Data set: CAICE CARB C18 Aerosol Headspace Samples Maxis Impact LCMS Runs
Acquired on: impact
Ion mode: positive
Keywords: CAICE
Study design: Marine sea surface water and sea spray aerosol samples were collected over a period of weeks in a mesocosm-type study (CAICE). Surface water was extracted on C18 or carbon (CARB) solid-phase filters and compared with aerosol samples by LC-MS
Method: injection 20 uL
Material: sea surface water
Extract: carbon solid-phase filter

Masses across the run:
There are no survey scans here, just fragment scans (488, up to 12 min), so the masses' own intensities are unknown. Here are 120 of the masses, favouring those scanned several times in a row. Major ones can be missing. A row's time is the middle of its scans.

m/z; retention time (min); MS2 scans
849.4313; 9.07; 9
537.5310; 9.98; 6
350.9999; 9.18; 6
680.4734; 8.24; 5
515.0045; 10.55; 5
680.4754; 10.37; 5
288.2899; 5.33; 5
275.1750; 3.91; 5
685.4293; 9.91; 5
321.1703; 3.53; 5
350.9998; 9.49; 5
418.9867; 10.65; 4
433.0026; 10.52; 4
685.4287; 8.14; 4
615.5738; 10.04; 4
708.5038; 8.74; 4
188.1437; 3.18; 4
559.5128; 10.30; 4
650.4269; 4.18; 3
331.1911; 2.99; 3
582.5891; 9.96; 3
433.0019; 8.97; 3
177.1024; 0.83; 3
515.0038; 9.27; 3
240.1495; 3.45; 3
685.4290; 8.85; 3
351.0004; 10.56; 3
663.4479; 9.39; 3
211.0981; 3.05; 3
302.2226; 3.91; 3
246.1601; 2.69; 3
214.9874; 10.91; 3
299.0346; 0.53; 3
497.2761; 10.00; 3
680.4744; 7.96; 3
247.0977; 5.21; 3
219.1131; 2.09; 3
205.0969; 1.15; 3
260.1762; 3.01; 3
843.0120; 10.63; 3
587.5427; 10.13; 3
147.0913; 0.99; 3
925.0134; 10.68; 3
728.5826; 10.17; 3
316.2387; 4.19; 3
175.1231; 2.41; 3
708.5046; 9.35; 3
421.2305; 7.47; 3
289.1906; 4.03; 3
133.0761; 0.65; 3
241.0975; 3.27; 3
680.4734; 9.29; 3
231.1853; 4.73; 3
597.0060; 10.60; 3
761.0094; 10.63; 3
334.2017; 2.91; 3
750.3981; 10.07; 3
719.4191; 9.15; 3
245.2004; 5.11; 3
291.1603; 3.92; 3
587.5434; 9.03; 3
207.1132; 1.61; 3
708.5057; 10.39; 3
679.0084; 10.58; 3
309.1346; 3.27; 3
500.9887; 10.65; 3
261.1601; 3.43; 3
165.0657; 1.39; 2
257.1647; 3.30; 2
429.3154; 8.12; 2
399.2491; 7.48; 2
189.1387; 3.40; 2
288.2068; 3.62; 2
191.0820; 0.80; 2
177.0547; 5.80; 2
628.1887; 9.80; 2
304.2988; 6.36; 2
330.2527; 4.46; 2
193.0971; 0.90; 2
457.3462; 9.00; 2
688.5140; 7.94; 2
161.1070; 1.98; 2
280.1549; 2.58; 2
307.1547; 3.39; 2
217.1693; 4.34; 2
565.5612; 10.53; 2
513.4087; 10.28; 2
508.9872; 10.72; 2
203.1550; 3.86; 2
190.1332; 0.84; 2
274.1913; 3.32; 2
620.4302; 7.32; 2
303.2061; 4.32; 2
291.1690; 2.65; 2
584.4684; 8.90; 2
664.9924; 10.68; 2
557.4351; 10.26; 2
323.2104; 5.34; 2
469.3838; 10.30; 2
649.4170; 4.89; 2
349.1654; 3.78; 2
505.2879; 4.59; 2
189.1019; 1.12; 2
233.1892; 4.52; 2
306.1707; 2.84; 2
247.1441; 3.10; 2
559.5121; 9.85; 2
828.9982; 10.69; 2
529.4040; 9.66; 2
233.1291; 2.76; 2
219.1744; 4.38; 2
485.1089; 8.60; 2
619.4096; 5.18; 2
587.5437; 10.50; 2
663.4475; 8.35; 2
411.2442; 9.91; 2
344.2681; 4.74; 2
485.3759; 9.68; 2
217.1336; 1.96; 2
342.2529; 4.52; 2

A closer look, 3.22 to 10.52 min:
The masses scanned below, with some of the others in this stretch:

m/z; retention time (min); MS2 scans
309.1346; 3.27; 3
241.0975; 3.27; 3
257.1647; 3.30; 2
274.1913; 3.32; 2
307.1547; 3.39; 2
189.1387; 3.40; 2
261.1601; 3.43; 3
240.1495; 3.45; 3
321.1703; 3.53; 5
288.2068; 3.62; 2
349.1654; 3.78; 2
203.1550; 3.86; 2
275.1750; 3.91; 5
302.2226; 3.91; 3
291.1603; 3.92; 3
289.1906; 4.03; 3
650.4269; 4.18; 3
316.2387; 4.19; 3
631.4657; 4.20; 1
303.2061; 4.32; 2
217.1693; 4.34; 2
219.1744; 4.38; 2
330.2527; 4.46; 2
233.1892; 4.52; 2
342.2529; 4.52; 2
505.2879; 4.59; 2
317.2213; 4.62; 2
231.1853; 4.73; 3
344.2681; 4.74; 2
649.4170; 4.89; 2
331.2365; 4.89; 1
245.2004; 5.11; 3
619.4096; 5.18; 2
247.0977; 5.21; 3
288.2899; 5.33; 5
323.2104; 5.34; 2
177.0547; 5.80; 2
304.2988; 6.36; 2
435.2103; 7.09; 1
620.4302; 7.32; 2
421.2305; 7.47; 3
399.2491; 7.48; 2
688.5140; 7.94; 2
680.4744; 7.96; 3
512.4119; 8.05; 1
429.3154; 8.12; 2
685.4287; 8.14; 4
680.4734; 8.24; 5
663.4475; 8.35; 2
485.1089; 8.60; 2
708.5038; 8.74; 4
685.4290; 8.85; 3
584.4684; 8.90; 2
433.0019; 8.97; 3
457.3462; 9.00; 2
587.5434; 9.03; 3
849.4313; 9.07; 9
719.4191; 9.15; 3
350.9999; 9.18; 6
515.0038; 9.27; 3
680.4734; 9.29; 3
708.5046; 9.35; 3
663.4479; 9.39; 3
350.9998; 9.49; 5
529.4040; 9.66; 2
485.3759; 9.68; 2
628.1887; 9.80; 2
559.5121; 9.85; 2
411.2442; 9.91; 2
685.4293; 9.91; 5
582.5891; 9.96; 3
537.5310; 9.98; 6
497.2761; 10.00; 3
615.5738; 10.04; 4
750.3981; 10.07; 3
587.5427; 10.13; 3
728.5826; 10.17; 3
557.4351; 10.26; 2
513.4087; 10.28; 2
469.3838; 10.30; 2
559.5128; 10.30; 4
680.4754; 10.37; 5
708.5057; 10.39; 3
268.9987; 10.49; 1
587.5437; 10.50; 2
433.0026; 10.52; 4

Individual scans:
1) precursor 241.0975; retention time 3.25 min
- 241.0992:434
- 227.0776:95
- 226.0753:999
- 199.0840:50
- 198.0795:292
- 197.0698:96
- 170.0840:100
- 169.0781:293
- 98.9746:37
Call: C14H13N2O2+; most likely C14H12N2O2 as [M+H]+. No structure assigned. (p = 0.98).
Peak assignments:
  169.0781 C11H9N2+ (loss of C3H4O2)
  197.0698 C12H9N2O+ (loss of C2H4O)
  241.0992 C14H13N2O2+ (precursor)
Possible structures for C14H12N2O2 [M+H]+ (probability):
  22% 2-(1H-benzimidazol-2-yl)-6-methoxyphenol, COc1cccc(-c2nc3ccccc3[nH]2)c1O
  12% 4-(1H-benzimidazol-2-yl)-2-methoxyphenol, COc1cc(-c2nc3ccccc3[nH]2)ccc1O
  66% not listed

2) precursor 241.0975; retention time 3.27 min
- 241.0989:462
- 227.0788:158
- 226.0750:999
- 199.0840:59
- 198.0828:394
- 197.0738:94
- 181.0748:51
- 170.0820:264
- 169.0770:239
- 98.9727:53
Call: C14H13N2O2+; most likely C14H12N2O2 as [M+H]+. No structure assigned. (p = 0.95).
Peak assignments:
  169.0770 C11H9N2+ (loss of C3H4O2)
  181.0748 C12H9N2+ (loss of C2H4O2)
  241.0989 C14H13N2O2+ (precursor)
Possible structures for C14H12N2O2 [M+H]+ (probability):
  22% 2-(1H-benzimidazol-2-yl)-6-methoxyphenol, COc1cccc(-c2nc3ccccc3[nH]2)c1O
  12% 4-(1H-benzimidazol-2-yl)-2-methoxyphenol, COc1cc(-c2nc3ccccc3[nH]2)ccc1O
  66% not listed

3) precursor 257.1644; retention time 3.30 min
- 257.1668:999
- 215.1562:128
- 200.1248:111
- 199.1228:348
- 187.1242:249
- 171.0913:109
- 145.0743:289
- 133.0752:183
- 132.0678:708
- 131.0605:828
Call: The ion is C16H21N2O+. (p = 1.00). Likely class: Benzimidazoles.
Peak assignments:
  131.0605 C8H7N2+
  133.0752 C8H9N2+
  145.0743 C9H9N2+
  171.0913 C11H11N2+ (loss of C5H10O)
  187.1242 C12H15N2+ (loss of C4H6O)
  199.1228 C13H15N2+ (loss of C3H6O)
  215.1562 C14H19N2+ (loss of C2H2O)
  257.1668 C16H21N2O+ (precursor)

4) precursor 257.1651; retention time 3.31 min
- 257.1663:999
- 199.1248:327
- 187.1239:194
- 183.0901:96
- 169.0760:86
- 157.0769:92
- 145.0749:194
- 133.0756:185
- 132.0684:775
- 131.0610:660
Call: C16H21N2O+; most likely C16H20N2O as [M+H]+. No structure assigned. (p = 0.97). Likely class: Benzimidazoles.
Peak assignments:
  131.0610 C8H7N2+
  133.0756 C8H9N2+
  145.0749 C9H9N2+
  157.0769 C10H9N2+
  169.0760 C11H9N2+ (loss of C5H12O)
  183.0901 C12H11N2+ (loss of C4H10O)
  187.1239 C12H15N2+ (loss of C4H6O)
  199.1248 C13H15N2+ (loss of C3H6O)
  257.1663 C16H21N2O+ (precursor)

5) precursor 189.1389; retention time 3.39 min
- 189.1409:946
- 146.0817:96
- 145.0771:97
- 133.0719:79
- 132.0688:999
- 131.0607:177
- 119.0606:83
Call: C12H17N2+; most likely C12H16N2 as [M+H]+. No structure assigned. (p = 0.98).
Peak assignments:
  119.0606 C7H7N2+ (loss of C5H10)
  131.0607 C8H7N2+ (loss of C4H10)
  145.0771 C9H9N2+ (loss of C3H8)
Possible structures for C12H16N2 [M+H]+ (probability):
  30% 2-pentyl-1H-benzimidazole, CCCCCc1nc2ccccc2[nH]1
  6% 2-(3-methylbutyl)-1H-benzimidazole, CC(C)CCc1nc2ccccc2[nH]1
  64% not listed

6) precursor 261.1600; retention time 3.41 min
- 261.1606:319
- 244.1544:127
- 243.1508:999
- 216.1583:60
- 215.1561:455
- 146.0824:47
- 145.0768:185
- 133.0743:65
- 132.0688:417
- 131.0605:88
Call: C15H21N2O2+; most likely C15H20N2O2 as [M+H]+. No structure assigned. (p = 1.00).
Peak assignments:
  131.0605 C8H7N2+
  145.0768 C9H9N2+
  215.1561 C14H19N2+ (loss of CH2O2)
  243.1508 C15H19N2O+ (loss of H2O)
  261.1606 C15H21N2O2+ (precursor)
Possible structures for C15H20N2O2 [M+H]+ (probability):
  21% O=C(O)CCCCCCCc1nc2ccccc2[nH]1 (in silico)
  79% not listed

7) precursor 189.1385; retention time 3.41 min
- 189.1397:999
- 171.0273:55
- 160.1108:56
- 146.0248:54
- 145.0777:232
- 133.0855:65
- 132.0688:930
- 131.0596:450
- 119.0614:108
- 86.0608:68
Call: C12H17N2+; most likely C12H16N2 as [M+H]+. No structure assigned. (p = 0.94).
Peak assignments:
  119.0614 C7H7N2+ (loss of C5H10)
  131.0596 C8H7N2+ (loss of C4H10)
  145.0777 C9H9N2+ (loss of C3H8)
  160.1108 C11H14N+ (loss of CH3N)
  189.1397 C12H17N2+ (precursor)
Possible structures for C12H16N2 [M+H]+ (probability):
  30% 2-pentyl-1H-benzimidazole, CCCCCc1nc2ccccc2[nH]1
  6% 2-(3-methylbutyl)-1H-benzimidazole, CC(C)CCc1nc2ccccc2[nH]1
  64% not listed

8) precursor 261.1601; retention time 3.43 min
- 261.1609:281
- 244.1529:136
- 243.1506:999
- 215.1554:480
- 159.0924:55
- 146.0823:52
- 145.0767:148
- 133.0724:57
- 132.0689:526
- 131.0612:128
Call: C15H21N2O2+; most likely C15H20N2O2 as [M+H]+. No structure assigned. (p = 1.00).
Peak assignments:
  131.0612 C8H7N2+
  145.0767 C9H9N2+
  159.0924 C10H11N2+
  215.1554 C14H19N2+ (loss of CH2O2)
  243.1506 C15H19N2O+ (loss of H2O)
  261.1609 C15H21N2O2+ (precursor)
Possible structures for C15H20N2O2 [M+H]+ (probability):
  21% O=C(O)CCCCCCCc1nc2ccccc2[nH]1 (in silico)
  79% not listed

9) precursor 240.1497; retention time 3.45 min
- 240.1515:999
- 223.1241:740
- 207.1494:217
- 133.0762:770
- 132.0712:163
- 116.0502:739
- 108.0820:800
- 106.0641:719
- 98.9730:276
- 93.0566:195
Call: C15H17N3, [M+H]+: Ditolylguanidine or an isomer (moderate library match). Cc1ccccc1N=C(N)Nc1ccccc1C. Compound class: Benzene and substituted derivatives.
Peak assignments:
  106.0641 C7H8N+
  108.0820 C7H10N+
  116.0502 C8H6N+
  133.0762 C8H9N2+
  223.1241 C15H15N2+ (loss of NH3)
  240.1515 C15H18N3+ (precursor)

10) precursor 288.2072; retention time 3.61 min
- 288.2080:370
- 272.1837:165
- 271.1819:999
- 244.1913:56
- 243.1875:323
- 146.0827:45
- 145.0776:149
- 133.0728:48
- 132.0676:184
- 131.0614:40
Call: C17H26N3O+; most likely C17H25N3O as [M+H]+. No structure assigned. (p = 0.98).
Peak assignments:
  131.0614 C8H7N2+
  145.0776 C9H9N2+
  243.1875 C16H23N2+ (loss of CH3NO)
  271.1819 C17H23N2O+ (loss of NH3)
  288.2080 C17H26N3O+ (precursor)
Possible structures for C17H25N3O [M+H]+ (probability):
  14% NC(=O)CCCCCCCCCc1nc2ccccc2[nH]1 (in silico)
  86% not listed

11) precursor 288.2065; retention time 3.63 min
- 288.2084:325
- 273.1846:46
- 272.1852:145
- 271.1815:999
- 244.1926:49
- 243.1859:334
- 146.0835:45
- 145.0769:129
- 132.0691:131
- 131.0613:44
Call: C17H26N3O+; most likely C17H25N3O as [M+H]+. No structure assigned. (p = 0.96).
Peak assignments:
  131.0613 C8H7N2+
  145.0769 C9H9N2+
  243.1859 C16H23N2+ (loss of CH3NO)
  271.1815 C17H23N2O+ (loss of NH3)
  288.2084 C17H26N3O+ (precursor)
Possible structures for C17H25N3O [M+H]+ (probability):
  14% NC(=O)CCCCCCCCCc1nc2ccccc2[nH]1 (in silico)
  86% not listed

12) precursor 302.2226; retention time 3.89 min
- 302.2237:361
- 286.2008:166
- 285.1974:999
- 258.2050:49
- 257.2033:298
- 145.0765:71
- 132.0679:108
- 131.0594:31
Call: C18H28N3O+; most likely C18H27N3O as [M+H]+. No structure assigned. (p = 0.93).
Peak assignments:
  145.0765 C9H9N2+
  257.2033 C17H25N2+ (loss of CH3NO)
  285.1974 C18H25N2O+ (loss of NH3)
  302.2237 C18H28N3O+ (precursor)
Possible structures for C18H27N3O [M+H]+ (probability):
  21% NC(=O)CCCCCCCCCCc1nc2ccccc2[nH]1 (in silico)
  79% not listed

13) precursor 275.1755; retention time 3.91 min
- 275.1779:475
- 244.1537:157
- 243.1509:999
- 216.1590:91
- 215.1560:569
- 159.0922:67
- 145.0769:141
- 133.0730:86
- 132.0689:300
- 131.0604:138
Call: C16H23N2O2+; most likely C16H22N2O2 as [M+H]+. No structure assigned. (p = 0.99).
Peak assignments:
  131.0604 C8H7N2+
  145.0769 C9H9N2+
  159.0922 C10H11N2+
  215.1560 C14H19N2+ (loss of C2H4O2)
  243.1509 C15H19N2O+ (loss of CH4O)
  275.1779 C16H23N2O2+ (precursor)
Possible structures for C16H22N2O2 [M+H]+ (probability):
  22% COC(=O)CCCCCCCc1nc2ccccc2[nH]1 (in silico)
  78% not listed

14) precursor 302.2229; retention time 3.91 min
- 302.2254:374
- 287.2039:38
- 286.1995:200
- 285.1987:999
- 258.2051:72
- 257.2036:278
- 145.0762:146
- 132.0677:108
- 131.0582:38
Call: C18H28N3O+; most likely C18H27N3O as [M+H]+. No structure assigned. (p = 0.91).
Peak assignments:
  145.0762 C9H9N2+
  257.2036 C17H25N2+ (loss of CH3NO)
  285.1987 C18H25N2O+ (loss of NH3)
  302.2254 C18H28N3O+ (precursor)
Possible structures for C18H27N3O [M+H]+ (probability):
  21% NC(=O)CCCCCCCCCCc1nc2ccccc2[nH]1 (in silico)
  79% not listed

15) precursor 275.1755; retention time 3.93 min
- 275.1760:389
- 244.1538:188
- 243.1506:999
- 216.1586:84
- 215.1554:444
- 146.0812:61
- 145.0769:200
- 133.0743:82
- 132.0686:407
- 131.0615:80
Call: C16H23N2O2+; most likely C16H22N2O2 as [M+H]+. No structure assigned. (p = 0.99).
Peak assignments:
  131.0615 C8H7N2+
  145.0769 C9H9N2+
  215.1554 C14H19N2+ (loss of C2H4O2)
  243.1506 C15H19N2O+ (loss of CH4O)
  275.1760 C16H23N2O2+ (precursor)
Possible structures for C16H22N2O2 [M+H]+ (probability):
  22% COC(=O)CCCCCCCc1nc2ccccc2[nH]1 (in silico)
  78% not listed

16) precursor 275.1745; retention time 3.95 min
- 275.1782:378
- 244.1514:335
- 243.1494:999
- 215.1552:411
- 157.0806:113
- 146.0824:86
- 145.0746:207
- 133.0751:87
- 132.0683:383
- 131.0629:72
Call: C16H23N2O2+; most likely C16H22N2O2 as [M+H]+. No structure assigned. (p = 0.94).
Peak assignments:
  133.0751 C8H9N2+
  145.0746 C9H9N2+
  215.1552 C14H19N2+ (loss of C2H4O2)
  243.1494 C15H19N2O+ (loss of CH4O)
  275.1782 C16H23N2O2+ (precursor)
Possible structures for C16H22N2O2 [M+H]+ (probability):
  22% COC(=O)CCCCCCCc1nc2ccccc2[nH]1 (in silico)
  78% not listed

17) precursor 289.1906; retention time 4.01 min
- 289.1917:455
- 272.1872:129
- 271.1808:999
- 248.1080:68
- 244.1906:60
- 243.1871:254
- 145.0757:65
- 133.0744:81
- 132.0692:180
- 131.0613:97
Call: C17H25N2O2+; most likely C17H24N2O2 as [M+H]+. No structure assigned. (p = 0.97).
Peak assignments:
  131.0613 C8H7N2+
  145.0757 C9H9N2+
  243.1871 C16H23N2+ (loss of CH2O2)
  271.1808 C17H23N2O+ (loss of H2O)
  289.1917 C17H25N2O2+ (precursor)
Possible structures for C17H24N2O2 [M+H]+ (probability):
  19% O=C(O)CCCCCCCCCc1nc2ccccc2[nH]1 (in silico)
  81% not listed

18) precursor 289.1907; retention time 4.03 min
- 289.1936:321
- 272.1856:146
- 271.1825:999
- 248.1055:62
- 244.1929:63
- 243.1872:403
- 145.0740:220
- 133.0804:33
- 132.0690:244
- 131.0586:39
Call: C17H25N2O2+; most likely C17H24N2O2 as [M+H]+. No structure assigned. (p = 0.96).
Peak assignments:
  243.1872 C16H23N2+ (loss of CH2O2)
  271.1825 C17H23N2O+ (loss of H2O)
  289.1936 C17H25N2O2+ (precursor)
Possible structures for C17H24N2O2 [M+H]+ (probability):
  19% O=C(O)CCCCCCCCCc1nc2ccccc2[nH]1 (in silico)
  81% not listed

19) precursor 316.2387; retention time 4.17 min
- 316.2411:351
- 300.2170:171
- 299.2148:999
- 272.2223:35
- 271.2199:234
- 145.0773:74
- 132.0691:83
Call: C19H30N3O+; most likely C19H29N3O as [M+H]+. No structure assigned. (p = 0.98).
Peak assignments:
  145.0773 C9H9N2+
  271.2199 C18H27N2+ (loss of CH3NO)
  299.2148 C19H27N2O+ (loss of NH3)
  316.2411 C19H30N3O+ (precursor)
Possible structures for C19H29N3O [M+H]+ (probability):
  21% NC(=O)CCCCCCCCCCCc1nc2ccccc2[nH]1 (in silico)
  79% not listed

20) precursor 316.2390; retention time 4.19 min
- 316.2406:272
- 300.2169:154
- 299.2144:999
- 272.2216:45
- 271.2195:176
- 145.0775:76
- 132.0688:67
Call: C19H30N3O+; most likely C19H29N3O as [M+H]+. No structure assigned. (p = 0.98).
Peak assignments:
  145.0775 C9H9N2+
  271.2195 C18H27N2+ (loss of CH3NO)
  299.2144 C19H27N2O+ (loss of NH3)
  316.2406 C19H30N3O+ (precursor)
Possible structures for C19H29N3O [M+H]+ (probability):
  21% NC(=O)CCCCCCCCCCCc1nc2ccccc2[nH]1 (in silico)
  79% not listed

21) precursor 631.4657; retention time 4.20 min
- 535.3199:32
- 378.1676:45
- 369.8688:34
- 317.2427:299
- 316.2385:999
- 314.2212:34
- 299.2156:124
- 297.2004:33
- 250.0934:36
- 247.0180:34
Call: Appears at about the same time as scan 19, and the two masses fit one molecule, C19H29N3O, as [M+H]+ there and [2M+H]+ here. The ion is then C38H59N6O2+.
Peak assignments:
  299.2156 C13H27N6O2+
  316.2385 C19H30N3O+

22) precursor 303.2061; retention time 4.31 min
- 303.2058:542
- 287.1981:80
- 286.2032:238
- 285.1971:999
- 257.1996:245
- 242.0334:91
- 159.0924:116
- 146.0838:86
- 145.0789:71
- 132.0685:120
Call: C18H27N2O2+; most likely C18H26N2O2 as [M+H]+. No structure assigned. (p = 0.94).
Peak assignments:
  159.0924 C10H11N2+
  257.1996 C17H25N2+ (loss of CH2O2)
  285.1971 C18H25N2O+ (loss of H2O)
Possible structures for C18H26N2O2 [M+H]+ (probability):
  22% O=C(O)CCCCCCCCCCc1nc2ccccc2[nH]1 (in silico)
  78% not listed

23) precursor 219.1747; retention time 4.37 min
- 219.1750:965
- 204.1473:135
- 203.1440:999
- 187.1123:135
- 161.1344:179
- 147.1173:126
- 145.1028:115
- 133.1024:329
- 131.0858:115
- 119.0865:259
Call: The ion is C15H23O+. (p = 1.00).
Peak assignments:
  119.0865 C9H11+
  131.0858 C10H11+ (loss of C5H12O)
  133.1024 C10H13+ (loss of C5H10O)
  145.1028 C11H13+ (loss of C4H10O)
  147.1173 C11H15+ (loss of C4H8O)
  161.1344 C12H17+ (loss of C3H6O)
  203.1440 C14H19O+ (loss of CH4)
  219.1750 C15H23O+ (precursor)

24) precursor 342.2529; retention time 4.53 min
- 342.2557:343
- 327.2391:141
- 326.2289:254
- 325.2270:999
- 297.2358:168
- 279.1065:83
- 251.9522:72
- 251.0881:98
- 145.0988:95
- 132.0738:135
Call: Mass differences fit NH3 to 325.2270, CH3NO to 297.2358. Candidate ion formulas, none certain: C18H36N3OS+ 0.15. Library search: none.

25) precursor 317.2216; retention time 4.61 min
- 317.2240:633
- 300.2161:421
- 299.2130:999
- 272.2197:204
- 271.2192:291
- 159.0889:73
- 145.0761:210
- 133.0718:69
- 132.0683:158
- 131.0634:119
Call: C19H29N2O2+; most likely C19H28N2O2 as [M+H]+. No structure assigned. (p = 0.95).
Peak assignments:
  145.0761 C9H9N2+
  271.2192 C18H27N2+ (loss of CH2O2)
  299.2130 C19H27N2O+ (loss of H2O)
  317.2240 C19H29N2O2+ (precursor)
Possible structures for C19H28N2O2 [M+H]+ (probability):
  22% O=C(O)CCCCCCCCCCCc1nc2ccccc2[nH]1 (in silico)
  78% not listed

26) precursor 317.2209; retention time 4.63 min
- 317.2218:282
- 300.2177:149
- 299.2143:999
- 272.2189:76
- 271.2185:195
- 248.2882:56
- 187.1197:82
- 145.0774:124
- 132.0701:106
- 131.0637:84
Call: C19H29N2O2+; most likely C19H28N2O2 as [M+H]+. No structure assigned. (p = 0.94).
Peak assignments:
  145.0774 C9H9N2+
  271.2185 C18H27N2+ (loss of CH2O2)
  299.2143 C19H27N2O+ (loss of H2O)
  317.2218 C19H29N2O2+ (precursor)
Possible structures for C19H28N2O2 [M+H]+ (probability):
  22% O=C(O)CCCCCCCCCCCc1nc2ccccc2[nH]1 (in silico)
  78% not listed

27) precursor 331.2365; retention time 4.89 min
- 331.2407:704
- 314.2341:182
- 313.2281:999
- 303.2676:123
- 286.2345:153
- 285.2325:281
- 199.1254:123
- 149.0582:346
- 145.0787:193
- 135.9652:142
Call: Best ion formula, uncertain: C20H31N2O2+. (p = 0.68).
Peak assignments:
  149.0582 C9H9O2+
  199.1254 C13H15N2+
  285.2325 C19H29N2+ (loss of CH2O2)
  313.2281 C20H29N2O+ (loss of H2O)
  331.2407 C20H31N2O2+ (precursor)

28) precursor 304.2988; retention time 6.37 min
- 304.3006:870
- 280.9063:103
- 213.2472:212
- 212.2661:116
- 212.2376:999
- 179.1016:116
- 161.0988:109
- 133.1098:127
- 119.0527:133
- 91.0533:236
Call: The ion is C21H38N+. (p = 0.99). Likely class: Benzene and substituted derivatives.
Peak assignments:
  91.0533 C7H7+
  212.2376 C14H30N+ (loss of C7H8)
  304.3006 C21H38N+ (precursor)

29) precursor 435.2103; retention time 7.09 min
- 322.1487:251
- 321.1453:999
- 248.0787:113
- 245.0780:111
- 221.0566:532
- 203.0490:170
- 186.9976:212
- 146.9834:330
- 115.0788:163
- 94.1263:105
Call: [M+Na]+ of C18H37O8P, probably bis(2-butoxyethyl) 2-(4-oxobutoxy)ethyl phosphate, CCCCOCCOP(=O)(OCCOCCCC)OCCOCCCC=O. (p = 0.71). Likely class: Organic phosphoric acids and derivatives.
Peak assignments:
  245.0780 C7H18O7P+
Possible structures for C18H37O8P [M+Na]+ (probability):
  71% bis(2-butoxyethyl) 2-(4-oxobutoxy)ethyl phosphate, CCCCOCCOP(=O)(OCCOCCCC)OCCOCCCC=O
  29% not listed

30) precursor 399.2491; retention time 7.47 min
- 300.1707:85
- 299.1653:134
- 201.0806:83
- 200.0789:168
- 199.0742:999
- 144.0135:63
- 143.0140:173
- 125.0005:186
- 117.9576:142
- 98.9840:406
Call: Tentatively Tri(butoxyethyl)phosphate, CCCCOCCOP(=O)(OCCOCCCC)OCCOCCCC (C18H39O7P, [M+H]+). (p = 0.58). Likely class: Organic phosphoric acids and derivatives.
Peak assignments:
  98.9840 H4O4P+
  125.0005 C2H6O4P+
  299.1653 C12H28O6P+
Possible structures for C18H39O7P [M+H]+ (probability):
  68% Tri(butoxyethyl)phosphate, CCCCOCCOP(=O)(OCCOCCCC)OCCOCCCC
  12% tris[1-(2-methylpropoxy)ethyl] phosphate, CC(C)COC(C)OP(=O)(OC(C)OCC(C)C)OC(C)OCC(C)C
  20% not listed

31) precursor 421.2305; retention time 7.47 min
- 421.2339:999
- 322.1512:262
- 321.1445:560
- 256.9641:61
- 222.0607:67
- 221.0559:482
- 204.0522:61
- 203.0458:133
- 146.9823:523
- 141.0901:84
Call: Appears at about the same time as scan 30, and together they fit one molecule, C18H39O7P, as [M+H]+ there and [M+Na]+ here. So this ion is probably C18H39NaO7P+.
Peak assignments:
  146.9823 C2H5NaO4P+
  321.1445 C12H27NaO6P+
  421.2339 C18H39NaO7P+ (precursor)
Possible structures for C18H39O7P [M+Na]+ (probability):
  42% Tri(butoxyethyl)phosphate, CCCCOCCOP(=O)(OCCOCCCC)OCCOCCCC
  15% tris[2-(2-methylpropoxy)ethyl] phosphate, CC(C)COCCOP(=O)(OCCOCC(C)C)OCCOCC(C)C
  4% tris[1-(2-methylpropoxy)ethyl] phosphate, CC(C)COC(C)OP(=O)(OC(C)OCC(C)C)OC(C)OCC(C)C
  39% not listed

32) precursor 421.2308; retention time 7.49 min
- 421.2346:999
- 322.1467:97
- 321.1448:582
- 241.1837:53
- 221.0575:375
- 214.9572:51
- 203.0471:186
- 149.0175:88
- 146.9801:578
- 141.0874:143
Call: Comes out with scan 30, and together they fit one molecule, C18H39O7P, as [M+H]+ there and [M+Na]+ here. So this ion is probably C18H39NaO7P+.
Peak assignments:
  141.0874 C6H14NaO2+
  146.9801 C2H5NaO4P+
  321.1448 C12H27NaO6P+
  421.2346 C18H39NaO7P+ (precursor)
Possible structures for C18H39O7P [M+Na]+ (probability):
  16% Tri(butoxyethyl)phosphate, CCCCOCCOP(=O)(OCCOCCCC)OCCOCCCC
  84% not listed

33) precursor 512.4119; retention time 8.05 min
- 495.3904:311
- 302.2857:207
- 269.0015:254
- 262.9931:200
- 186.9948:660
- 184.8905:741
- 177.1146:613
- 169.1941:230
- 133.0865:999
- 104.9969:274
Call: Best ion formula, uncertain: C26H58NO8+. Some main peaks are unassigned, so the spectrum may be mixed.

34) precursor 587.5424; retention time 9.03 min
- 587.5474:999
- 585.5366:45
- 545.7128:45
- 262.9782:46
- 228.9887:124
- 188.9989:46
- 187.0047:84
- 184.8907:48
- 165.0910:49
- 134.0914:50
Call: Best ion formula, uncertain: C36H72N2NaO2+. This ion alone may not settle the call.

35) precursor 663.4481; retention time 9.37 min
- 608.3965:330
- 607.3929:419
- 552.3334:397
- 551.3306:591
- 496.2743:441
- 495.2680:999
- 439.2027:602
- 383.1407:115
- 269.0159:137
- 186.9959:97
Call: [M+H]+ of C42H63O4P. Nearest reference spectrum Tris(2,4-di-tert-butylphenyl)phosphate, CC(C)(C)c1ccc(OP(=O)(Oc2ccc(C(C)(C)C)cc2C(C)(C)C)Oc2ccc(C(C)(C)C)cc2C(C)(C)C)c(C(C)(C)C)c1; the fit is partial, so an isomer is as likely. Belongs to Organic acids and derivatives / Organic phosphoric acids and derivatives.
Peak assignments:
  383.1407 C22H24O4P+
  439.2027 C26H32O4P+
  495.2680 C30H40O4P+
  551.3306 C34H48O4P+
  607.3929 C38H56O4P+ (loss of C4H8)

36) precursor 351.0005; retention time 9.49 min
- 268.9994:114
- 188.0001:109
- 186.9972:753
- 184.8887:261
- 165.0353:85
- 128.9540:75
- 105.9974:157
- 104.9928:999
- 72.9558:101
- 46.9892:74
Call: Reads as salt cluster ion (C8H12O8Na5+). This scan alone may not settle the call. (p = 0.95)

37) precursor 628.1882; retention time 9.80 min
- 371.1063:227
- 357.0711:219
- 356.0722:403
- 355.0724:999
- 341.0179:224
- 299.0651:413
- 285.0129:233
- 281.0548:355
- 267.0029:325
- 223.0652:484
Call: Precursor ion composition C27H34NO16+; no structure assigned.

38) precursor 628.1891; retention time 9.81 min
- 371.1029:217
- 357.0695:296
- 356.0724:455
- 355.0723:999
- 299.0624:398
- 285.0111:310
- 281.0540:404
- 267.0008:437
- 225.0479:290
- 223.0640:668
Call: Formula only (level 4): ion C27H34NO16+; adduct uncertain.
Peak assignments:
  299.0624 C9H15O11+

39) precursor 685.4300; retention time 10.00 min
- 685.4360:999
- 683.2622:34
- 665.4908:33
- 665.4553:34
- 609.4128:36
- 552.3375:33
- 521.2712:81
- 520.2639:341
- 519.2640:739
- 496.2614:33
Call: The ion is C42H63NaO4P+. This ion alone may not settle the call. (p = 0.90)

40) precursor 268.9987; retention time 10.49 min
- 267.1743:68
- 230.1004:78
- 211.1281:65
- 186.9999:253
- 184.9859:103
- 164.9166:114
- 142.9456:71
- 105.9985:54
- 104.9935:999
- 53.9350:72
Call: Reads as salt cluster ion (C6H9O6Na4+). (p = 0.97)

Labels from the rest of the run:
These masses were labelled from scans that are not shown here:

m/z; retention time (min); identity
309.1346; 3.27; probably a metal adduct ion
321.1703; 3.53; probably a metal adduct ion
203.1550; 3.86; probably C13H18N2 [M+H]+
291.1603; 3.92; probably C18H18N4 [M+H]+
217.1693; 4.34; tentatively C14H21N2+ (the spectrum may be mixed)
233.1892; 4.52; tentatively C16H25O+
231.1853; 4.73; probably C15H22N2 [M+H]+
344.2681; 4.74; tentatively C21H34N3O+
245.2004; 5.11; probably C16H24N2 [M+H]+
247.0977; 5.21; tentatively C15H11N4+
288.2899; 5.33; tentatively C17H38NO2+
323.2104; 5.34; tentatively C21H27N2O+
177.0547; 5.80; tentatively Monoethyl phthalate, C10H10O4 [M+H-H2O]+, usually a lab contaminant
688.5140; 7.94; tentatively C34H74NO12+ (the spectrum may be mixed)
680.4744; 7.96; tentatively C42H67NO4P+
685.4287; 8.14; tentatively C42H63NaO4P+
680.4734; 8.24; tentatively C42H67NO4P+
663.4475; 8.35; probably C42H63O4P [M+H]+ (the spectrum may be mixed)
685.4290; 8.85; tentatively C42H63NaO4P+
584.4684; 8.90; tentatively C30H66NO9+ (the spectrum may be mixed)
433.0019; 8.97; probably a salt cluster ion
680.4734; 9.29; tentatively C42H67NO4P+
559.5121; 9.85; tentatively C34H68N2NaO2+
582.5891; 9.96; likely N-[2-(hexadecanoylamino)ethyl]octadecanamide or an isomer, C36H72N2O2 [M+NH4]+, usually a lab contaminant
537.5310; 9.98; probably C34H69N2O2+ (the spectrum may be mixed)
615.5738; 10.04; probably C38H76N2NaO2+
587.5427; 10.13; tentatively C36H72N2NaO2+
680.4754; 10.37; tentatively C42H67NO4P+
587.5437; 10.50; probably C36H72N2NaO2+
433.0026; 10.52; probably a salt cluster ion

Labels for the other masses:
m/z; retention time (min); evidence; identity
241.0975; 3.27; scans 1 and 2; probably C14H12N2O2 [M+H]+
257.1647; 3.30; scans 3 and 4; probably C16H20N2O [M+H]+
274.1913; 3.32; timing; probably [M+NH4]+ of the molecule that gives 257.1647 (C16H20N2O)
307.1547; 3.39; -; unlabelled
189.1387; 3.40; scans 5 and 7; probably C12H16N2 [M+H]+
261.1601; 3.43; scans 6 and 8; probably C15H20N2O2 [M+H]+
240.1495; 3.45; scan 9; tentatively Ditolylguanidine or an isomer, C15H17N3 [M+H]+, usually a lab contaminant
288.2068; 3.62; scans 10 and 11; probably C17H25N3O [M+H]+
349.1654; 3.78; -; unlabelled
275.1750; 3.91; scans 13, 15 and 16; probably C16H22N2O2 [M+H]+
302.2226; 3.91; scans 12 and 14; probably C18H27N3O [M+H]+
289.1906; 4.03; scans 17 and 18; probably C17H24N2O2 [M+H]+
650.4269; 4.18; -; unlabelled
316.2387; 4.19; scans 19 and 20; probably C19H29N3O [M+H]+
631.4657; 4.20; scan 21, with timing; probably [2M+H]+ of the molecule that gives 316.2387 (C19H29N3O)
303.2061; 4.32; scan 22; probably C18H26N2O2 [M+H]+
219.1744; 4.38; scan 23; C15H23O+
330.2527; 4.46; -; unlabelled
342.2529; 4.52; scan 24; unlabelled
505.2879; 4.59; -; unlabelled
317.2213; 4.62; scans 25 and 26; probably C19H28N2O2 [M+H]+
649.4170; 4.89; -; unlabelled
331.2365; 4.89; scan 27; tentatively C20H31N2O2+
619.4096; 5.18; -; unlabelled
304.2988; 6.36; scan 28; C21H38N+
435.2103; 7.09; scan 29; likely bis(2-butoxyethyl) 2-(4-oxobutoxy)ethyl phosphate, C18H37O8P [M+Na]+, usually a lab contaminant
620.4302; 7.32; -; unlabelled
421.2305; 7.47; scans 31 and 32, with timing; probably [M+Na]+ of the molecule that gives 399.2491 (tentatively Tri(butoxyethyl)phosphate), usually a lab contaminant
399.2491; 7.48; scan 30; tentatively Tri(butoxyethyl)phosphate, C18H39O7P [M+H]+, usually a lab contaminant
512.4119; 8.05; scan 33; tentatively C26H58NO8+ (the spectrum may be mixed)
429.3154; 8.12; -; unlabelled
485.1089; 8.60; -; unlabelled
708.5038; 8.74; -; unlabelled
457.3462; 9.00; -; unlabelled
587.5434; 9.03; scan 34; tentatively C36H72N2NaO2+
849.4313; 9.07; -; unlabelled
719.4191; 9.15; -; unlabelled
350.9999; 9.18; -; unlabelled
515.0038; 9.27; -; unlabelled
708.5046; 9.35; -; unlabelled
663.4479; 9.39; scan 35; tentatively Tris(2,4-di-tert-butylphenyl)phosphate or an isomer, C42H63O4P [M+H]+, usually a lab contaminant
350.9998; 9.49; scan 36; probably a salt cluster ion
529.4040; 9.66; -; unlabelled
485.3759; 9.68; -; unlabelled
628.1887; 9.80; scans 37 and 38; C27H34NO16+
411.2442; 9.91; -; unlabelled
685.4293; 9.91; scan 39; probably C42H63NaO4P+
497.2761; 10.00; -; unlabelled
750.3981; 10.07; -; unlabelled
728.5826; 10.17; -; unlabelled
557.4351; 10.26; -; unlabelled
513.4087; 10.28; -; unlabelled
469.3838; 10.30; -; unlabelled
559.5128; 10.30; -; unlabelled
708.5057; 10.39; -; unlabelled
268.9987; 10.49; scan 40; probably a salt cluster ion

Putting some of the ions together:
- At 3.30 min, 2 masses probably come from one molecule, C16H20N2O: 257.1647 [M+H]+ and 274.1913 [M+NH4]+.
- At 4.19 min, 2 masses probably come from one molecule, C19H29N3O: 316.2387 [M+H]+ and 631.4657 [2M+H]+.
- At 7.48 min, 2 masses probably come from one molecule, tentatively Tri(butoxyethyl)phosphate (C18H39O7P), usually a lab contaminant: 399.2491 [M+H]+ and 421.2305 [M+Na]+.